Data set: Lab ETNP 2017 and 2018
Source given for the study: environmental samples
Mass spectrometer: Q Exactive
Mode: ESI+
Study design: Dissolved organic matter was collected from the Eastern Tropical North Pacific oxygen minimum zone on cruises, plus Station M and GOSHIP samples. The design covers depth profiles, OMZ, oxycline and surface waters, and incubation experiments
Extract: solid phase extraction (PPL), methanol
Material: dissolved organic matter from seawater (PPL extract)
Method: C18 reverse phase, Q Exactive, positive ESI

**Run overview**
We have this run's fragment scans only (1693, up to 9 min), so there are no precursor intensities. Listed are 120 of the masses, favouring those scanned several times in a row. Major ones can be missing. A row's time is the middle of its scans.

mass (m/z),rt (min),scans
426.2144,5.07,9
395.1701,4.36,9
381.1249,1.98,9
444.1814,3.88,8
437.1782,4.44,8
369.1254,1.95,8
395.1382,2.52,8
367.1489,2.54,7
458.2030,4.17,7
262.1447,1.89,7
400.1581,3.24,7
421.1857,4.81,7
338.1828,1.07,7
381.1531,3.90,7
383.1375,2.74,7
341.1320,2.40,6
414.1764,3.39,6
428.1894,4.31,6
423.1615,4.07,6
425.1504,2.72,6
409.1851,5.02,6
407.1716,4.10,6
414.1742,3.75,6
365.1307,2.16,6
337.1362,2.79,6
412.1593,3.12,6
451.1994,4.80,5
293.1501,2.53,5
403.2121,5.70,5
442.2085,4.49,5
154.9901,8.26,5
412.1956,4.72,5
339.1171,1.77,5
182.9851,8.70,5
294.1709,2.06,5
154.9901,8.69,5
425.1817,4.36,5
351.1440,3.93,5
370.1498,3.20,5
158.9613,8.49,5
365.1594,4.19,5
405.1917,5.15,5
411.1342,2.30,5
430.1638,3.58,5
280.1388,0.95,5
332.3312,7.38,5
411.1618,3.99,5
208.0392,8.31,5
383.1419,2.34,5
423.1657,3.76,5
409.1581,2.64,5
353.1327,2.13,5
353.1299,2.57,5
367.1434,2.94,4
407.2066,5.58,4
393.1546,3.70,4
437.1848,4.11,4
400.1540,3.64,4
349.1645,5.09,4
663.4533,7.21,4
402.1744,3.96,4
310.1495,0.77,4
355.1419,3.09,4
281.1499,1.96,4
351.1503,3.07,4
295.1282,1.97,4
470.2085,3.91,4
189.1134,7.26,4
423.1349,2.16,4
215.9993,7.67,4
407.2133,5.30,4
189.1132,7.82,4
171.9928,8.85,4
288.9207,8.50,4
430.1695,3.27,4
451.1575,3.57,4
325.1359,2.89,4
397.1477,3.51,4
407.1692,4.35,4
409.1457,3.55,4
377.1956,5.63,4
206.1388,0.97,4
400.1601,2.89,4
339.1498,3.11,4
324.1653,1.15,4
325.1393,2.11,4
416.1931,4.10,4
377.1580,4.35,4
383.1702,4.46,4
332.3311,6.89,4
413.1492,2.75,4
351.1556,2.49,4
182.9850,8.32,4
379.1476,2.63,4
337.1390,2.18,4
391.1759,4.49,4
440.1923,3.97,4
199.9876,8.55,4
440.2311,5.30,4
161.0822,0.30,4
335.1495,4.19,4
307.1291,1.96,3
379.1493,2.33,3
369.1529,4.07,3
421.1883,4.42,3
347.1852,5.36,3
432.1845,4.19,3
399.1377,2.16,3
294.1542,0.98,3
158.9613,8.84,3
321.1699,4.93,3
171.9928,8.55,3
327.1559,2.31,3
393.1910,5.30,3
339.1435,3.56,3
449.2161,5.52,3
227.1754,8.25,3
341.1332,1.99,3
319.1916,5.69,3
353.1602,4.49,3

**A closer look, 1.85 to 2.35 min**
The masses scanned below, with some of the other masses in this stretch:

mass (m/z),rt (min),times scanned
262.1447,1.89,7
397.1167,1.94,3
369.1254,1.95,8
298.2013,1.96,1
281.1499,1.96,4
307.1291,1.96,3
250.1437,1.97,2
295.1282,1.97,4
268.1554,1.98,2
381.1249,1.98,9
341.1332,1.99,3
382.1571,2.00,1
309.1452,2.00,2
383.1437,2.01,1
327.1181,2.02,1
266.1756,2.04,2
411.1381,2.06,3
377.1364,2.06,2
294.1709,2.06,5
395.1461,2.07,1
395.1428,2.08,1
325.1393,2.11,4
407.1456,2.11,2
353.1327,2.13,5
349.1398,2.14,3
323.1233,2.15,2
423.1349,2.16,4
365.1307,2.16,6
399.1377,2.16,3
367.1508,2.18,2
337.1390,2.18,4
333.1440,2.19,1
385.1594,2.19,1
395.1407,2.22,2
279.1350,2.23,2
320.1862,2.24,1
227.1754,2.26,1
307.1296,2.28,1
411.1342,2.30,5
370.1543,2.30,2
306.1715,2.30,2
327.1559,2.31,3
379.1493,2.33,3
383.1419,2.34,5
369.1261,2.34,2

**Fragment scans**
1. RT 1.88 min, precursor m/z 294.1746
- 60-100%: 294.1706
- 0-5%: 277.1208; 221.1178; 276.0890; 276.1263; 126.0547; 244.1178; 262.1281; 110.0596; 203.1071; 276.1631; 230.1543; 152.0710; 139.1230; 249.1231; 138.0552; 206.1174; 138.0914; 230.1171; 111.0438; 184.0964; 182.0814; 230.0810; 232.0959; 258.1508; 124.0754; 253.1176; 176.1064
Neutral losses: H2O to 276.1631. Fragments with one fitting formula: 139.1230 C8H15N2+. No confident formula. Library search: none.

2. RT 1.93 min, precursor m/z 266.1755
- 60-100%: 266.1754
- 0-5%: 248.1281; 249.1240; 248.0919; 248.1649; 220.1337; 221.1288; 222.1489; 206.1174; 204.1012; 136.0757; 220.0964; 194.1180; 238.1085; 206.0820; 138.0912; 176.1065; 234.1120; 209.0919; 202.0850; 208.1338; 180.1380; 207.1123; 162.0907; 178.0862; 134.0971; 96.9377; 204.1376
Neutral losses: H2O to 248.1649, C2H6O to 220.1337. Best ion formula, uncertain: C15H24NO3+.
Structure candidates for C15H23NO3 [M+H]+, most likely first:
- Etilefrine pivalate, CCNCC(O)c1cccc(OC(=O)C(C)(C)C)c1 (18%)
- not listed (82%)

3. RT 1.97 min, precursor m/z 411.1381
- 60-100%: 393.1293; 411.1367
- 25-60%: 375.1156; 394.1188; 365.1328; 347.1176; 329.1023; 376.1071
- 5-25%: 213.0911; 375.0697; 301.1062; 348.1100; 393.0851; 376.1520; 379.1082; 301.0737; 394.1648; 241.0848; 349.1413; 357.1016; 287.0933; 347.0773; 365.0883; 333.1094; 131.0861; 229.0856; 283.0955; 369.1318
Neutral losses: 2 H2O to 375.1156, CH2O2 to 365.1328. Best ion formula, uncertain: C18H23N2O9+. This scan alone may not settle the call.

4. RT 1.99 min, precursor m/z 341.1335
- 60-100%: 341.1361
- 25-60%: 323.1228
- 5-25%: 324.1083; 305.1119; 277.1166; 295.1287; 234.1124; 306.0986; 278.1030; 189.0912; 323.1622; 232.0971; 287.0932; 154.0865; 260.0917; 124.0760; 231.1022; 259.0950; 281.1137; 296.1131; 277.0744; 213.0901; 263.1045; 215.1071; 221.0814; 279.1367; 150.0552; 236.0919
Neutral losses: NH3 to 324.1083, H2O to 323.1228, 2 H2O to 305.1119, CH2O2 + H2O to 277.1166. The ion is C15H21N2O7+. This scan alone may not settle the call.

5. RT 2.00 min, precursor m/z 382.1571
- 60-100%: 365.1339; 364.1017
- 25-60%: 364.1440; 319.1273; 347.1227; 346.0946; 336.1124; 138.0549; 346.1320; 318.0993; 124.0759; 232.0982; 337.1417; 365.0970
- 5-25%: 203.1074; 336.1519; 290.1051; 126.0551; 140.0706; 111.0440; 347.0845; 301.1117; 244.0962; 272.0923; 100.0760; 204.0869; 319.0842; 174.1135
Neutral losses: CH2O2 to 336.1519. Fragments with one fitting formula: 140.0706 C7H10NO2+, 126.0551 C6H8NO2+, 124.0759 C7H10NO+, 100.0760 C5H10NO+. No confident formula. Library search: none.

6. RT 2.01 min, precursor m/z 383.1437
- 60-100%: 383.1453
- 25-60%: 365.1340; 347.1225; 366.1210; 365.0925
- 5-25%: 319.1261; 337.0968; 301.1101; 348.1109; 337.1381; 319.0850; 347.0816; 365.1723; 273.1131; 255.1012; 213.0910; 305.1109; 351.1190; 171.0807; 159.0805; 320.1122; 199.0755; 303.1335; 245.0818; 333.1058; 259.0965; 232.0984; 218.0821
Neutral losses: H2O to 365.1340, CH4O to 351.1190, 2 H2O to 347.1225, CH2O2 to 337.1381. Best ion formula, uncertain: C17H23N2O8+.

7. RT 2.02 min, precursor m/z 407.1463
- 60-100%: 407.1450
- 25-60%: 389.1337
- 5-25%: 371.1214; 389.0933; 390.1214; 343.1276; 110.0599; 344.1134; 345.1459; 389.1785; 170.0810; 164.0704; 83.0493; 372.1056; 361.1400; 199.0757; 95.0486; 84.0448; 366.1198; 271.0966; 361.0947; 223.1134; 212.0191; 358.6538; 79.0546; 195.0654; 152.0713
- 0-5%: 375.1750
Neutral losses: NH3 to 390.1214, CH2O2 to 361.1400. Assigned ions: 390.1214 C20H16N5O4+, 389.1337 C20H17N6O3+. Best ion formula, uncertain: C20H19N6O4+.

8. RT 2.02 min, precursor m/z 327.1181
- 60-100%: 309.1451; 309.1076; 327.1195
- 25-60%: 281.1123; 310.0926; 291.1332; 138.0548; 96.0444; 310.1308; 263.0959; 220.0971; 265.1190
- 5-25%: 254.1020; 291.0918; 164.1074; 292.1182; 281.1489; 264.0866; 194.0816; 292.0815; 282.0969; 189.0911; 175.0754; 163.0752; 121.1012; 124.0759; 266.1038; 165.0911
Neutral losses: NH3 to 310.0926, H2O to 309.1076, H2O + NH3 to 292.0815, CH2O2 to 281.1123. The ion is C14H19N2O7+.

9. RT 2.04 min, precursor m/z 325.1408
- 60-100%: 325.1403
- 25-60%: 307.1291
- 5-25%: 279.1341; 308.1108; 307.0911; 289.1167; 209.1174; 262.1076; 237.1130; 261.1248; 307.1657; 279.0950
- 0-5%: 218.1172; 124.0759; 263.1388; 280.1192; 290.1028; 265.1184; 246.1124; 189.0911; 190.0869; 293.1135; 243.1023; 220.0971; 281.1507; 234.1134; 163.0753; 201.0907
The ion is C15H21N2O6+.

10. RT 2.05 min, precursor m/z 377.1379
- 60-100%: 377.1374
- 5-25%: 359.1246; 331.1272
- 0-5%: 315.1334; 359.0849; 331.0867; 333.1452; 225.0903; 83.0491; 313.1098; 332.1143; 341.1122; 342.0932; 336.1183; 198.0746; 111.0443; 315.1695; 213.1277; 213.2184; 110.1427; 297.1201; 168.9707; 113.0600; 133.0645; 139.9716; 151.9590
Fragments with one fitting formula: 113.0600 C6H9O2+, 111.0443 C6H7O2+. No confident formula. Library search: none.

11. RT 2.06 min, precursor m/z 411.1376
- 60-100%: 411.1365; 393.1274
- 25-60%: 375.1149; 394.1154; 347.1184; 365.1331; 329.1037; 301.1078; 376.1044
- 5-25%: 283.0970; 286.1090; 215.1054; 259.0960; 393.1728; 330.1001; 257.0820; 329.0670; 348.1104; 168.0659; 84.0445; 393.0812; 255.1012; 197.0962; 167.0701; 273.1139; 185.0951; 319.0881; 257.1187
Neutral losses: H2O to 393.1274, CH2O2 to 365.1331. Best ion formula, uncertain: C18H23N2O9+. This scan alone may not settle the call.

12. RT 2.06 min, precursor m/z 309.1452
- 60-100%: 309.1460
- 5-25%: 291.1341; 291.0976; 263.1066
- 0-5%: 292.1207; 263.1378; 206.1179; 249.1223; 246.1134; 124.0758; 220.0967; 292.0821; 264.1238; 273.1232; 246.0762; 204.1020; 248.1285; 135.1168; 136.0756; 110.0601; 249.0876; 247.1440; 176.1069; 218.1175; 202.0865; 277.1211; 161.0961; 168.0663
Assigned ions: 291.1341 C15H19N2O4+, 263.1378 C14H19N2O3+, 206.1179 C12H16NO2+. The ion is C15H21N2O5+.

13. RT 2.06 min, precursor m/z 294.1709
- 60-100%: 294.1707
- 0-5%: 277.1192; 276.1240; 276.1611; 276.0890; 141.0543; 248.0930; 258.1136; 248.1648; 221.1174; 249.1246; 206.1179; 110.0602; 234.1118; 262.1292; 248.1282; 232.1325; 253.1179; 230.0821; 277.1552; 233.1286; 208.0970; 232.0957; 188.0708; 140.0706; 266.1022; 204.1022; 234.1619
Neutral losses: H2O to 276.1611, CH2O2 to 248.1648, C2H6O to 248.1282. Best ion formula, uncertain: C16H24NO4+. This scan alone may not settle the call.

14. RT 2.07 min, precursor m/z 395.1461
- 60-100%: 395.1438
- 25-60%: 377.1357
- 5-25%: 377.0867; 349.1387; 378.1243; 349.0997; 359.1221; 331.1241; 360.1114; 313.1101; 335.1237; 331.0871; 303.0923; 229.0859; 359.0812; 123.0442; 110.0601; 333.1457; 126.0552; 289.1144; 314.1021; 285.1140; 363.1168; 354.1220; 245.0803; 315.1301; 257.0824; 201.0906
Neutral losses: H2O to 377.1357, C2H4O2 to 335.1237. Best ion formula, uncertain: C18H23N2O8+. This scan alone may not settle the call.

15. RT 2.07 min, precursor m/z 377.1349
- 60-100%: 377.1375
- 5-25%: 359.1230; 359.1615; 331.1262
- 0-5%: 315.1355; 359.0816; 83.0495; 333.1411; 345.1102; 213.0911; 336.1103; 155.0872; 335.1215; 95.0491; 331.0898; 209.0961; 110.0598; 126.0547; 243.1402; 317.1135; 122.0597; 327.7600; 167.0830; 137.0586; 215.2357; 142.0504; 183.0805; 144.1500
Neutral losses: CH4O to 345.1102, C2H4O2 to 317.1135. Fragments with one fitting formula: 144.1500 C7H18N3+, 142.0504 C6H8NO3+, 83.0495 C5H7O+. No confident formula. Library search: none.

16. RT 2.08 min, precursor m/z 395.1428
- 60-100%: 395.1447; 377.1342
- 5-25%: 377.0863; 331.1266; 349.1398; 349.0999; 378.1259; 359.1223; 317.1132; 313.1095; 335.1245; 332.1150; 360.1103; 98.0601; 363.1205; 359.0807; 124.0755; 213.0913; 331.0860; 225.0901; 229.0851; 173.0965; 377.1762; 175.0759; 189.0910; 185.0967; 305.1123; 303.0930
Neutral losses: 2 H2O to 359.1223, C2H6O to 349.0999, CH2O2 + H2O to 331.1266. Best ion formula, uncertain: C18H23N2O8+. This scan alone may not settle the call.

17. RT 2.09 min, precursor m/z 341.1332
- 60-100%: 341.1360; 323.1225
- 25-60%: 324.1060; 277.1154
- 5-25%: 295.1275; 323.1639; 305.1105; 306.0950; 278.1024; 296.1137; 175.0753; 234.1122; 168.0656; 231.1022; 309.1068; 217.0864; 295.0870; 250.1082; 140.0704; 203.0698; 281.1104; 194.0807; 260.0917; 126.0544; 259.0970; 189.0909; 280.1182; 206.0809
Peaks explained: 323.1225 C15H19N2O6+, 296.1137 C14H18NO6+, 295.1275 C14H19N2O5+, 278.1024 C14H16NO5+. The ion is C15H21N2O7+.

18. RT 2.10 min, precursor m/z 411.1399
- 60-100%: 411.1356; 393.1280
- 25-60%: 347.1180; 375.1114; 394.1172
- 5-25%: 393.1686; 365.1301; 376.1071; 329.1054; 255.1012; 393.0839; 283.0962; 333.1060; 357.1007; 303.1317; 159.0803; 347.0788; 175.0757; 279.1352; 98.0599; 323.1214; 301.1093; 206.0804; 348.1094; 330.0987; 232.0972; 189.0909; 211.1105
Neutral losses: H2O to 393.1280. No confident formula. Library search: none.

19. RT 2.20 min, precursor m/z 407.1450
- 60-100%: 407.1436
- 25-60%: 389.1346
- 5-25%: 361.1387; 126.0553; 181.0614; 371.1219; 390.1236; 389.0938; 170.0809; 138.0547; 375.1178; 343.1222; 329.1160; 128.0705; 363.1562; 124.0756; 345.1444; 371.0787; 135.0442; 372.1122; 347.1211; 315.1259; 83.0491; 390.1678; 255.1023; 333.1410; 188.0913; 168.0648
Best ion formula, uncertain: C19H23N2O8+.

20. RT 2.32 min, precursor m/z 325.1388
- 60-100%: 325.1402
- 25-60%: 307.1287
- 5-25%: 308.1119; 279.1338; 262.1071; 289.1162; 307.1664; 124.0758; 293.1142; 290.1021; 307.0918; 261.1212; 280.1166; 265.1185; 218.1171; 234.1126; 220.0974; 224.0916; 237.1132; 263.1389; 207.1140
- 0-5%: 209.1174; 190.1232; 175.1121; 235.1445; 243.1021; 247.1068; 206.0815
The ion is C15H21N2O6+.

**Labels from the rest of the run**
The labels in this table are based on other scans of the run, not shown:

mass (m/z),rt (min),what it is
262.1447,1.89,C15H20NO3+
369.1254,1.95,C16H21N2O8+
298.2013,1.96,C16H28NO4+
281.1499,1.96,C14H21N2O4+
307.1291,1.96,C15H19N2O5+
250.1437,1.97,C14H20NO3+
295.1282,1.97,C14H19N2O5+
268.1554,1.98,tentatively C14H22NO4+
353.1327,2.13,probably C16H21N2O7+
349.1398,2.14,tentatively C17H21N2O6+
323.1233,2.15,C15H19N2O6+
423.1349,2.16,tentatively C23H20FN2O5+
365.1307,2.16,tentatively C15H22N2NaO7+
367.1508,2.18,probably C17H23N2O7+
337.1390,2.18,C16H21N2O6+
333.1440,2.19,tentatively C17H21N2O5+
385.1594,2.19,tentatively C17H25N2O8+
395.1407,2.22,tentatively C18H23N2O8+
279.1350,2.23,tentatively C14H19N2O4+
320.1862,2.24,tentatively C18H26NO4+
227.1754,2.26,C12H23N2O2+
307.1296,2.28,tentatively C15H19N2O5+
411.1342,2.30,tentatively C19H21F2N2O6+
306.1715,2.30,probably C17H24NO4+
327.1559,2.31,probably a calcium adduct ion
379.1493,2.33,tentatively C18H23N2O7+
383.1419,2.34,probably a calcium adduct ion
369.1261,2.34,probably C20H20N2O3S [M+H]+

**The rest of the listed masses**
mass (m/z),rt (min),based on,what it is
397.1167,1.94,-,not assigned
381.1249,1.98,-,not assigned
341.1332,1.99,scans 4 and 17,probably C15H21N2O7+
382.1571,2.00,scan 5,not assigned
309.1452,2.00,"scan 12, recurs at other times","C15H21N2O5+ (perhaps background, or a peak's tail)"
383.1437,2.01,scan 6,tentatively C17H23N2O8+
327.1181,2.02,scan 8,C14H19N2O7+
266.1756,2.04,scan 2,tentatively C15H24NO3+
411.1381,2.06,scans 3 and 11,tentatively C18H23N2O9+
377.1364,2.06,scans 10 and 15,not assigned
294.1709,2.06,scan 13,tentatively C16H24NO4+
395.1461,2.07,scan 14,tentatively C18H23N2O8+
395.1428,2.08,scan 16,tentatively C18H23N2O8+
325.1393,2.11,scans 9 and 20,C15H21N2O6+
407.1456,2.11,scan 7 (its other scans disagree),tentatively C20H19N6O4+
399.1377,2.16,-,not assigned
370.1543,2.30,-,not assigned